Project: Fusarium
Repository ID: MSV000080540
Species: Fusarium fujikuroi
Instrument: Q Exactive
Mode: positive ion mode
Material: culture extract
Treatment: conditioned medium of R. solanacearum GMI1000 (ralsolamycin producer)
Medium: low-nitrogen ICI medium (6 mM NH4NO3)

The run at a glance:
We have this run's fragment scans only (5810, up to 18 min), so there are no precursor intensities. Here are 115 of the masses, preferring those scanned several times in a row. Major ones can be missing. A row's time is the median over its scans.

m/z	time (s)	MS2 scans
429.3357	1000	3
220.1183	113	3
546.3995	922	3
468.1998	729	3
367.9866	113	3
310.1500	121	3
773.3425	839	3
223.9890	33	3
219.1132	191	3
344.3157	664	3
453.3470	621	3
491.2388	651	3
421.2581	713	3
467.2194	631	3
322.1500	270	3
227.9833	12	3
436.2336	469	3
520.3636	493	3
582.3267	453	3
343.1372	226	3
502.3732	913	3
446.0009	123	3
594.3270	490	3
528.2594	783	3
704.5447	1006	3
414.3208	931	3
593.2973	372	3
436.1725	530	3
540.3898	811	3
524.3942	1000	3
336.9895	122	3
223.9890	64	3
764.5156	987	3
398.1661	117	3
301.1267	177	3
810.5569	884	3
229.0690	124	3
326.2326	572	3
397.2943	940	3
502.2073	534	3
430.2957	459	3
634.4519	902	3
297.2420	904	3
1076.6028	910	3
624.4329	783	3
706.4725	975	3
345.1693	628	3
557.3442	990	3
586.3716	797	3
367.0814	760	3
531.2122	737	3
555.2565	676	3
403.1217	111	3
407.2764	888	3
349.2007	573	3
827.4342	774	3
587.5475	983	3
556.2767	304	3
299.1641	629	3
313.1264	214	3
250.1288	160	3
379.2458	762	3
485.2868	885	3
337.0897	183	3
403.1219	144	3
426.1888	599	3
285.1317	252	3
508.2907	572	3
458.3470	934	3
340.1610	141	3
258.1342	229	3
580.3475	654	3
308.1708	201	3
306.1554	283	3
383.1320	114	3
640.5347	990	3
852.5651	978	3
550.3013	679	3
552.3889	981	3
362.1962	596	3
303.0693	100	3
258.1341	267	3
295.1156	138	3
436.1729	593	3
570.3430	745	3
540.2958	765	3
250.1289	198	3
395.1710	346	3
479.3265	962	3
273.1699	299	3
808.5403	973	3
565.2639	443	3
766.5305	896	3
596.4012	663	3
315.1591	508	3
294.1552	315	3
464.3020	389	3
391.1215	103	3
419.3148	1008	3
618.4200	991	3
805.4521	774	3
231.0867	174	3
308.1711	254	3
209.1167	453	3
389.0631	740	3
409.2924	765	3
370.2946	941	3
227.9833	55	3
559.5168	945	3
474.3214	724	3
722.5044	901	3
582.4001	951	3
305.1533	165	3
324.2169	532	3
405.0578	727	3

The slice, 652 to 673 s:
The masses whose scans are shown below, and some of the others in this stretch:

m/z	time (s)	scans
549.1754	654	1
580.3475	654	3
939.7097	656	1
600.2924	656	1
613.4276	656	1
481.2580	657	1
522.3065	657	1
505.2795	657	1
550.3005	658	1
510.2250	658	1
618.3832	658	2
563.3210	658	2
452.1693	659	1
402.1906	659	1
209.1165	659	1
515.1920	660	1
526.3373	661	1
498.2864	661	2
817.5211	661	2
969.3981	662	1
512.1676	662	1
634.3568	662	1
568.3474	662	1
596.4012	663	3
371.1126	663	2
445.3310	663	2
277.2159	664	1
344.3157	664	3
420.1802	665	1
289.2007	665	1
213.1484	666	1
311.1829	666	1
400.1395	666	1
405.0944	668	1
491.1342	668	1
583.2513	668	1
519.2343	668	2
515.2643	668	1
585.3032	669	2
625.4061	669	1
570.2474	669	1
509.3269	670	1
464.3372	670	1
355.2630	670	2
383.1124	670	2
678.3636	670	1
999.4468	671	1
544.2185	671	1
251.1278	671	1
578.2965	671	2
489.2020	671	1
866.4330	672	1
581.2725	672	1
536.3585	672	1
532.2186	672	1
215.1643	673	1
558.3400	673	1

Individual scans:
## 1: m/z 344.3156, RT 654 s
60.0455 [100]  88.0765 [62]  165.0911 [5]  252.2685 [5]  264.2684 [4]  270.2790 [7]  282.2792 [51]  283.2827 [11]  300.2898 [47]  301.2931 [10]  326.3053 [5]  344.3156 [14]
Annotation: Likely formula C20H41NO3 ([M+H]+, ion C20H42NO3+).
Peaks:
- 60.0455 C2H6NO+
- 88.0765 C4H10NO+
- 252.2685 C17H34N+
- 264.2684 C18H34N+
- 270.2790 C17H36NO+
- 282.2792 C18H36NO+
- 300.2898 C18H38NO2+
- 326.3053 C20H40NO2+
- 344.3156 C20H42NO3+ precursor
Structure candidates for C20H41NO3 [M+H]+, most likely first:
- 4-(hydroxymethyl)-2-methyl-6-tetradecyl-1,3-oxazinan-5-ol, CCCCCCCCCCCCCCC1OC(C)NC(CO)C1O, p=39%
- none of these, p=61%

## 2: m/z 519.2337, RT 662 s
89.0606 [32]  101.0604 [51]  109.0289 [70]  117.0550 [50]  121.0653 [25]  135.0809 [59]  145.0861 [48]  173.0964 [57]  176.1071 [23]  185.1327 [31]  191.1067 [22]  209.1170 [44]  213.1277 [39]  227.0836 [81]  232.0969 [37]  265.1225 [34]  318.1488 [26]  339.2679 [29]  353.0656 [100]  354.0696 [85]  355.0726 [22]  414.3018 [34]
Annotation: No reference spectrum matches. No formula scored well. Low-mass fragments fit 117.0550 C5H9O3+, 109.0289 C6H5O2+, 101.0604 C5H9O2+, 89.0606 C4H9O2+. Commonly read as 89.0606 (polyethylene glycol unit), though other structures fit.

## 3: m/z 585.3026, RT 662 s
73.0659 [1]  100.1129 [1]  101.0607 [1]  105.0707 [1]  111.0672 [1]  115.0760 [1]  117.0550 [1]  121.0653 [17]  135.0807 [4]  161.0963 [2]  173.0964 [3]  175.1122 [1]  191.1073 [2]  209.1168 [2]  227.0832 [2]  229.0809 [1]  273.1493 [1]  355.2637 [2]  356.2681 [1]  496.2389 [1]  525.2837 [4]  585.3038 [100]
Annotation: Likely formula C31H46O9 ([M+Na]+, ion C31H46NaO9+). Class: Benzene and substituted derivatives. Another ion of the same compound would help confirm this.
Peaks:
- 73.0659 C4H9O+
- 101.0607 C5H9O2+
- 105.0707 C8H9+
- 115.0760 C6H11O2+
- 117.0550 C5H9O3+
- 161.0963 C11H13O+
- 173.0964 C12H13O+
- 175.1122 C12H15O+
- 191.1073 C12H15O2+
- 209.1168 C12H17O3+
- 273.1493 C17H21O3+
- 525.2837 C29H42NaO7+
- 585.3038 C31H46NaO9+ precursor

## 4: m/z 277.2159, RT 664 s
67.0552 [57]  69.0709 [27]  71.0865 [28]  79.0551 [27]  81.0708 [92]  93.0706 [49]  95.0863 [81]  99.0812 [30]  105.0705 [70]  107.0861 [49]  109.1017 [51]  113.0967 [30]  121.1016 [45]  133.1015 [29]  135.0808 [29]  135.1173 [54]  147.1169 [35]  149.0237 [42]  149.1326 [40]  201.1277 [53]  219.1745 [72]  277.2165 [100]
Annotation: Composition C18H29O2+; not identified further.
Peaks:
- 67.0552 C5H7+
- 69.0709 C5H9+
- 71.0865 C5H11+
- 79.0551 C6H7+
- 81.0708 C6H9+
- 93.0706 C7H9+
- 95.0863 C7H11+
- 99.0812 C6H11O+
- 105.0705 C8H9+
- 107.0861 C8H11+
- 109.1017 C8H13+
- 113.0967 C7H13O+
- 121.1016 C9H13+
- 133.1015 C10H13+
- 135.1173 C10H15+
- 147.1169 C11H15+
- 149.1326 C11H17+
- 219.1745 C15H23O+
- 277.2165 C18H29O2+ precursor

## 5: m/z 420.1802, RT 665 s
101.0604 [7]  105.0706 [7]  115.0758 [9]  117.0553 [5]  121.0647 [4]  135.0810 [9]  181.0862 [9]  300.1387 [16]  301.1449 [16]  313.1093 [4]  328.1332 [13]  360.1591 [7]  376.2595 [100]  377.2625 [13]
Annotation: Composition C25H26NO5+; not identified further. A better scan would help confirm this. Some main peaks are unassigned, so the spectrum may be mixed.

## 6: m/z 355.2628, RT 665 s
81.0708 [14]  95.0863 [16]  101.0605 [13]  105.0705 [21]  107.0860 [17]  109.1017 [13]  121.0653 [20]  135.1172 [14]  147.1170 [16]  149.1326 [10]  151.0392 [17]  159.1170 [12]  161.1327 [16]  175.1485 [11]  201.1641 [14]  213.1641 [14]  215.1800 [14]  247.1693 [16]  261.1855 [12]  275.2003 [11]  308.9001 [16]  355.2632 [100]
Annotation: Composition C24H35O2+; not identified further. Class: Steroids and steroid derivatives.
Peaks:
- 81.0708 C6H9+
- 95.0863 C7H11+
- 101.0605 C5H9O2+
- 105.0705 C8H9+
- 107.0860 C8H11+
- 109.1017 C8H13+
- 135.1172 C10H15+
- 147.1170 C11H15+
- 149.1326 C11H17+
- 159.1170 C12H15+
- 161.1327 C12H17+
- 175.1485 C13H19+
- 201.1641 C15H21+
- 213.1641 C16H21+
- 215.1800 C16H23+
- 247.1693 C16H23O2+
- 261.1855 C17H25O2+
- 275.2003 C18H27O2+
- 355.2632 C24H35O2+ precursor

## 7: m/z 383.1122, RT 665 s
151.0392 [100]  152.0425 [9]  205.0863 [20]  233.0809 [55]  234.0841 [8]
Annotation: Likely formula C21H18O7 ([M+H]+, ion C21H19O7+).
Peaks:
- 151.0392 C8H7O3+
- 205.0863 C12H13O3+
- 233.0809 C13H13O4+
Structure candidates, most likely first:
- mitorubrin, CC=CC1=CC2=CC(=O)C(C)(OC(=O)c3c(C)cc(O)cc3O)C(=O)C2=CO1 as [M+H]+, p=32%
- Talaraculone F, Cc1cc(O)cc(O)c1C(=O)OC1C2=COC(C=CCO)=CC2=CC(=O)C1(C)O as [M+H-H2O]+, p=6%
- Purpurquinone C, CC=CC1=CC2=CC(=O)C(C)(OC(=O)c3c(C)cc(O)cc3O)C(=O)C2(O)CO1 as [M+H-H2O]+, p=5%
- none of these, p=57%

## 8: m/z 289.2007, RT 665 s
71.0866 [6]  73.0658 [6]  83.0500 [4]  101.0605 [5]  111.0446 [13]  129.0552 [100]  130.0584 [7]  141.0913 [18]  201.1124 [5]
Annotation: Likely formula C15H28O5 ([M+H]+, ion C15H29O5+). Class: Fatty Acyls.
Peaks:
- 71.0866 C5H11+
- 73.0658 C4H9O+
- 83.0500 C5H7O+
- 101.0605 C5H9O2+
- 111.0446 C6H7O2+
- 129.0552 C6H9O3+
- 141.0913 C8H13O2+
- 201.1124 C10H17O4+

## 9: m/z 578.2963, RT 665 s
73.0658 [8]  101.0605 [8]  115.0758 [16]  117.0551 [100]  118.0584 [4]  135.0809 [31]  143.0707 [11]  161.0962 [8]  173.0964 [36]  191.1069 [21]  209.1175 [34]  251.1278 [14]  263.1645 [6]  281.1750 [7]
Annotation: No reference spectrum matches. Tentative formulas, best first: C30H44NO10+, score 0.73. Assuming C30H44NO10+: fragments: 281.1750 C16H25O4+, 263.1645 C16H23O3+, 251.1278 C14H19O4+, 209.1175 C12H17O3+, 191.1069 C12H15O2+, 173.0964 C12H13O+, 161.0962 C11H13O+, 143.0707 C7H11O3+, 117.0551 C5H9O3+, 115.0758 C6H11O2+, 101.0605 C5H9O2+, 73.0658 C4H9O+.

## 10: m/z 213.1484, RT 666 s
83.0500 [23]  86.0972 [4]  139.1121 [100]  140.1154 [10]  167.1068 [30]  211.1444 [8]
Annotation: Likely formula C12H20O3 ([M+H]+, ion C12H21O3+).
Peaks:
- 83.0500 C5H7O+
- 139.1121 C9H15O+
- 167.1068 C10H15O2+

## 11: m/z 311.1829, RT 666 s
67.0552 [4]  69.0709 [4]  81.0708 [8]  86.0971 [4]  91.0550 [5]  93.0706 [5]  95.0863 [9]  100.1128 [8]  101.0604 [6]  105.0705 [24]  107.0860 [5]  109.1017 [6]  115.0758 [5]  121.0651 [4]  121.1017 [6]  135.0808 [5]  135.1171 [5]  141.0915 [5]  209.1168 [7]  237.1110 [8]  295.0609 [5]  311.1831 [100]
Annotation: Elutes with scan 8, and together they fit one molecule, C15H28O5, as [M+H]+ there and [M+Na]+ here. Without that clue: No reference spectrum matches. No formula scored well. Low-mass fragments fit 141.0915 C8H13O2+, 135.1171 C10H15+, 121.1017 C9H13+, 115.0758 C6H11O2+, 109.1017 C8H13+, 107.0860 C8H11+, 105.0705 C8H9+, 101.0604 C5H9O2+, 100.1128 C6H14N+, 95.0863 C7H11+, 93.0706 C7H9+, 91.0550 C7H7+, 86.0971 C5H12N+, 81.0708 C6H9+, 69.0709 C5H9+, 67.0552 C5H7+. Commonly read as 91.0550 (benzyl or tropylium), 86.0971 (leucine or isoleucine immonium), though other structures fit.

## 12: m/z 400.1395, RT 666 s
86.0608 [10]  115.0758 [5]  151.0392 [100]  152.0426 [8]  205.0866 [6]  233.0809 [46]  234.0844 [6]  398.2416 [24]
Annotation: Elutes with scan 7, and the two masses fit one molecule, C21H18O7, as [M+H]+ there and [M+NH4]+ here. The ion is then C21H22NO7+.
Peaks:
- 115.0758 C6H11O2+
- 151.0392 C8H7O3+
- 205.0866 C12H13O3+
- 233.0809 C13H13O4+
Structure candidates for C21H18O7 [M+NH4]+, most likely first:
- mitorubrin, CC=CC1=CC2=CC(=O)C(C)(OC(=O)c3c(C)cc(O)cc3O)C(=O)C2=CO1, p=36%
- none of these, p=64%

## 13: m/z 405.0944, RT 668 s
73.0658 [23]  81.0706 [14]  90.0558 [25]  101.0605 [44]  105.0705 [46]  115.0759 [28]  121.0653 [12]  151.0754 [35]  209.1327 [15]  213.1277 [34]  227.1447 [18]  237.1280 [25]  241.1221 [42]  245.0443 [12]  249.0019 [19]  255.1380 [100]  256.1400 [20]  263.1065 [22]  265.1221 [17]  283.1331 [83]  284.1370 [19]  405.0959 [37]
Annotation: Comes out with scan 7, and the two masses fit one molecule, C21H18O7, as [M+H]+ there and [M+Na]+ here. So this ion is probably C21H18NaO7+.

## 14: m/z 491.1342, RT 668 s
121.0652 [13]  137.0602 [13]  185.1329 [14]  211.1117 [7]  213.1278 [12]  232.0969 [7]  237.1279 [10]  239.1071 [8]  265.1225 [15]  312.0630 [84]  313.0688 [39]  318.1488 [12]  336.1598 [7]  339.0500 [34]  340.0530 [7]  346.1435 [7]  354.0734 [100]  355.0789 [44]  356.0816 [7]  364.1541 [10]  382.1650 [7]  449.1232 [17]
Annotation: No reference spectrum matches. No formula scored well.

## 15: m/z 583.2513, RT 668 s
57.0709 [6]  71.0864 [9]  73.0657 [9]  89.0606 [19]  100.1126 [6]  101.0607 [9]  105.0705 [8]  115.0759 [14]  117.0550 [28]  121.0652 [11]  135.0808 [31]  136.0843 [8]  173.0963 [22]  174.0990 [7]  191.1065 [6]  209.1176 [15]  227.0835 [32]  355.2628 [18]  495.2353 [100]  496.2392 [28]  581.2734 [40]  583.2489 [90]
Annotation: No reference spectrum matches. No formula scored well. Low-mass fragments fit 117.0550 C5H9O3+, 115.0759 C6H11O2+, 105.0705 C8H9+, 101.0607 C5H9O2+, 100.1126 C6H14N+, 89.0606 C4H9O2+, 73.0657 C4H9O+, 71.0864 C5H11+, 57.0709 C4H9+. Commonly read as 89.0606 (polyethylene glycol unit), though other structures fit.

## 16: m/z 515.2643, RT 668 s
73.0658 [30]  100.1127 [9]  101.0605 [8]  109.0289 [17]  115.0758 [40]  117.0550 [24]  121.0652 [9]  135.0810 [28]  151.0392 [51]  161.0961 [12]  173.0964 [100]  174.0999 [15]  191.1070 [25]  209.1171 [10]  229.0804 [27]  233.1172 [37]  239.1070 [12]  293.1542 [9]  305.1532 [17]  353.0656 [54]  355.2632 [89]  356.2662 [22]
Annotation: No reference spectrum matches. No formula scored well. Low-mass fragments fit 117.0550 C5H9O3+, 115.0758 C6H11O2+, 109.0289 C6H5O2+, 101.0605 C5H9O2+, 100.1127 C6H14N+, 73.0658 C4H9O+.

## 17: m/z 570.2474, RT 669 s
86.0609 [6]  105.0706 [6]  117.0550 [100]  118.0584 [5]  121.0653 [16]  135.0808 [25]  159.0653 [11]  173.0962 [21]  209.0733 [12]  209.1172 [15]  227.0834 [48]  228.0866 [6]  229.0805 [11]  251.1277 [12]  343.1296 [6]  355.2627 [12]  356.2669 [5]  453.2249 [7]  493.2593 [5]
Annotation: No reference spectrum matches. No formula scored well. Low-mass fragments fit 117.0550 C5H9O3+, 105.0706 C8H9+, 86.0609 C4H8NO+.

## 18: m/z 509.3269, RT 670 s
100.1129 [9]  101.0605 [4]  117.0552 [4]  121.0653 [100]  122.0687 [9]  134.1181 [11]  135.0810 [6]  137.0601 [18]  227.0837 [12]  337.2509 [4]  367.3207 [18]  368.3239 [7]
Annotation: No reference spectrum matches. No formula scored well. Low-mass fragments fit 134.1181 C6H16NO2+, 100.1129 C6H14N+.

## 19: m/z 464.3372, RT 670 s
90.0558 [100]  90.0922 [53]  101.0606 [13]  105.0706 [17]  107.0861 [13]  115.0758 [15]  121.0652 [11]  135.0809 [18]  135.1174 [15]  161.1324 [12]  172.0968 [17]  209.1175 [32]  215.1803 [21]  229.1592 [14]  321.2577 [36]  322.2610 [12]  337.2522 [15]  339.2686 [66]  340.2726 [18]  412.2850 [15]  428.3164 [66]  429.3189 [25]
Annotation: Level 3: C27H45NO5 | [M+H]+ | Ala-DCA or isomer | CC(NC(=O)CCC(C)C1CCC2C3CCC4CC(O)CCC4(C)C3CC(O)C12C)C(=O)O The spectrum does not separate it from Alanine conjugated chenodeoxycholic acid (CC(NC(=O)CCC(C)C1CCC2C3C(O)CC4CC(O)CCC4(C)C3CCC12C)C(=O)O).
Peaks:
- 90.0558 C3H8NO2+
- 105.0706 C8H9+
- 107.0861 C8H11+
- 135.1174 C10H15+
- 161.1324 C12H17+
- 172.0968 C8H14NO3+
- 215.1803 C16H23+
- 229.1592 C16H21O+
- 321.2577 C24H33+
- 339.2686 C24H35O+
- 428.3164 C27H42NO3+

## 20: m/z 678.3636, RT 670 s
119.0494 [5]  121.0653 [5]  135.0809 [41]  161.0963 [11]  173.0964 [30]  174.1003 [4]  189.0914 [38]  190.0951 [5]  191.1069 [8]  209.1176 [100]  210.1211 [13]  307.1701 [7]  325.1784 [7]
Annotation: Tentatively CC(C)(c1ccc(OCC(O)CO)cc1)c1ccc(OCC(O)COc2ccc(C(C)(C)c3ccc(OCC(O)CO)cc3)cc2)cc1 or a related isomer (C39H48O9, [M+NH4]+). Class: Benzene and substituted derivatives.
Peaks:
- 119.0494 C8H7O+
- 161.0963 C11H13O+
- 173.0964 C12H13O+
- 189.0914 C12H13O2+
- 191.1069 C12H15O2+
- 209.1176 C12H17O3+
- 307.1701 C21H23O2+
Structure candidates for C39H48O9 [M+NH4]+, most likely first:
- CC(C)(c1ccc(OCC(O)CO)cc1)c1ccc(OCC(O)COc2ccc(C(C)(C)c3ccc(OCC(O)CO)cc3)cc2)cc1, p=29%
- COC(O)COc1ccc(C(C)(C)c2ccc(OCC(O)COc3ccc(C(C)(C)c4ccc(OCC(O)OC)cc4)cc3)cc2)cc1, p=7%
- none of these, p=64%

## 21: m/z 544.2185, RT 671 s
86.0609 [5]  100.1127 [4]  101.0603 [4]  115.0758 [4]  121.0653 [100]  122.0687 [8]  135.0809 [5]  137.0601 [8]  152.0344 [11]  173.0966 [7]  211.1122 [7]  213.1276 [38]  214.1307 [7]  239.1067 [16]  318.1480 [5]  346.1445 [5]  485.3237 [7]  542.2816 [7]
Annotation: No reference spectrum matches. No formula scored well. Low-mass fragments fit 86.0609 C4H8NO+.

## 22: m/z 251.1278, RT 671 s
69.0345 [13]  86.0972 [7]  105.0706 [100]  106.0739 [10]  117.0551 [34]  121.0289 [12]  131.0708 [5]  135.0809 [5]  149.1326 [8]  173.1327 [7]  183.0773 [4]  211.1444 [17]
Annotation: Likely formula C14H18O4 ([M+H]+, ion C14H19O4+).
Peaks:
- 69.0345 C4H5O+
- 105.0706 C8H9+
- 117.0551 C5H9O3+
- 121.0289 C7H5O2+
- 131.0708 C6H11O3+
- 149.1326 C11H17+
- 173.1327 C13H17+

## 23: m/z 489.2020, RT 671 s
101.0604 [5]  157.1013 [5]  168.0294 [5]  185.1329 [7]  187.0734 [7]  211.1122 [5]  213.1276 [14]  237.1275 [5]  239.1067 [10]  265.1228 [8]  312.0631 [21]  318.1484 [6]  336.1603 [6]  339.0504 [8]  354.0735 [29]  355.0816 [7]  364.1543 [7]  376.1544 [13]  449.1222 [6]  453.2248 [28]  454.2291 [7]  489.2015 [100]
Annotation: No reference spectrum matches. No formula scored well. Low-mass fragments fit 157.1013 C12H13+, 101.0604 C5H9O2+.

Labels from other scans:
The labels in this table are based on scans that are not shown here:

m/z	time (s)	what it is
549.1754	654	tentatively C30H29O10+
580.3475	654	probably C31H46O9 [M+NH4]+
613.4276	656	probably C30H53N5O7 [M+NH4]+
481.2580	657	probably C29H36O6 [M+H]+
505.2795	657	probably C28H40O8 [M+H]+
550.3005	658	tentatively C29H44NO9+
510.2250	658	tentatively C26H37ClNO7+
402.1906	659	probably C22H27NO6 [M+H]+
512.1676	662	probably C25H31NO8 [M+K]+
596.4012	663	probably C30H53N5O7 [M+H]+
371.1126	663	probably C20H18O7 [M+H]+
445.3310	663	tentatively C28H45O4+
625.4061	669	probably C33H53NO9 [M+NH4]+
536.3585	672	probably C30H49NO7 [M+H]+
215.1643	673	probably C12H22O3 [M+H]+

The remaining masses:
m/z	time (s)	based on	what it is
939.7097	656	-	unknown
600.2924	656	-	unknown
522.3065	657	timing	probably [M+NH4]+ of the molecule that gives 505.2795 (C28H40O8)
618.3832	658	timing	probably [M+Na]+ of the molecule that gives 596.4012 (C30H53N5O7)
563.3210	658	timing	probably [M+H]+ of the molecule that gives 580.3475 (C31H46O9)
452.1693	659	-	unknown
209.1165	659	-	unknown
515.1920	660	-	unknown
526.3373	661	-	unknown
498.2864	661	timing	probably [M+NH4]+ of the molecule that gives 481.2580 (C29H36O6)
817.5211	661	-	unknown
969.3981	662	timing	probably [2M+Na]+ of the molecule that gives 512.1676 (C25H31NO8)
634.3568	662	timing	probably [M+K]+ of the molecule that gives 596.4012 (C30H53N5O7)
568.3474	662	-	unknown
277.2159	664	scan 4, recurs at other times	C18H29O2+ (perhaps background, or a peak's tail)
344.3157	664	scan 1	probably C20H41NO3 [M+H]+
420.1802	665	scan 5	probably C25H26NO5+ (the spectrum may be mixed)
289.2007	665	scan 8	probably C15H28O5 [M+H]+
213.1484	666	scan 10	probably C12H20O3 [M+H]+
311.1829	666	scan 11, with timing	probably [M+Na]+ of the molecule that gives 289.2007 (C15H28O5)
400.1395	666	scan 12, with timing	probably [M+NH4]+ of the molecule that gives 383.1124 (C21H18O7)
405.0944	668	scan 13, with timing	probably [M+Na]+ of the molecule that gives 383.1124 (C21H18O7)
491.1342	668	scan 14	unknown
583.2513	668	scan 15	unknown
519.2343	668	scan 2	unknown
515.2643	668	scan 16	unknown
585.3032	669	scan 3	probably C31H46O9 [M+Na]+
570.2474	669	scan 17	unknown
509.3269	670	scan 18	unknown
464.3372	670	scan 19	tentatively Ala-DCA or an isomer, C27H45NO5 [M+H]+
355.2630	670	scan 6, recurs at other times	C24H35O2+ (perhaps background, or a peak's tail)
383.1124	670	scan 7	probably C21H18O7 [M+H]+
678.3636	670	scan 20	tentatively CC(C)(c1ccc(OCC(O)CO)cc1)c1ccc(OCC(O)COc2ccc(C(C)(C)c3ccc(OCC(O)CO)cc3)cc2)cc1 or an isomer, C39H48O9 [M+NH4]+, usually a lab contaminant
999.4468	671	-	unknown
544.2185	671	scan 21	unknown
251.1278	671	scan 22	probably C14H18O4 [M+H]+
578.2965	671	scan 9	unknown
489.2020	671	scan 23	unknown
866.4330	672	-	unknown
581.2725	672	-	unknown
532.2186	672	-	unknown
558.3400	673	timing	probably [M+Na]+ of the molecule that gives 536.3585 (C30H49NO7)

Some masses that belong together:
- At 654 s, 2 masses probably come from one molecule, C31H46O9: 580.3475 [M+NH4]+ and 563.3210 [M+H]+.
- At 657 s, 2 masses probably come from one molecule, C29H36O6: 481.2580 [M+H]+ and 498.2864 [M+NH4]+.
- At 657 s, 2 masses probably come from one molecule, C28H40O8: 505.2795 [M+H]+ and 522.3065 [M+NH4]+.
- At 662 s, 2 masses probably come from one molecule, C25H31NO8: 512.1676 [M+K]+ and 969.3981 [2M+Na]+.
- At 663 s, 3 masses probably come from one molecule, C30H53N5O7: 596.4012 [M+H]+, 618.3832 [M+Na]+ and 634.3568 [M+K]+.
- At 665 s, 2 masses probably come from one molecule, C15H28O5: 289.2007 [M+H]+ and 311.1829 [M+Na]+.
- At 670 s, 3 masses probably come from one molecule, C21H18O7: 383.1124 [M+H]+, 405.0944 [M+Na]+ and 400.1395 [M+NH4]+.
- At 672 s, 2 masses probably come from one molecule, C30H49NO7: 536.3585 [M+H]+ and 558.3400 [M+Na]+.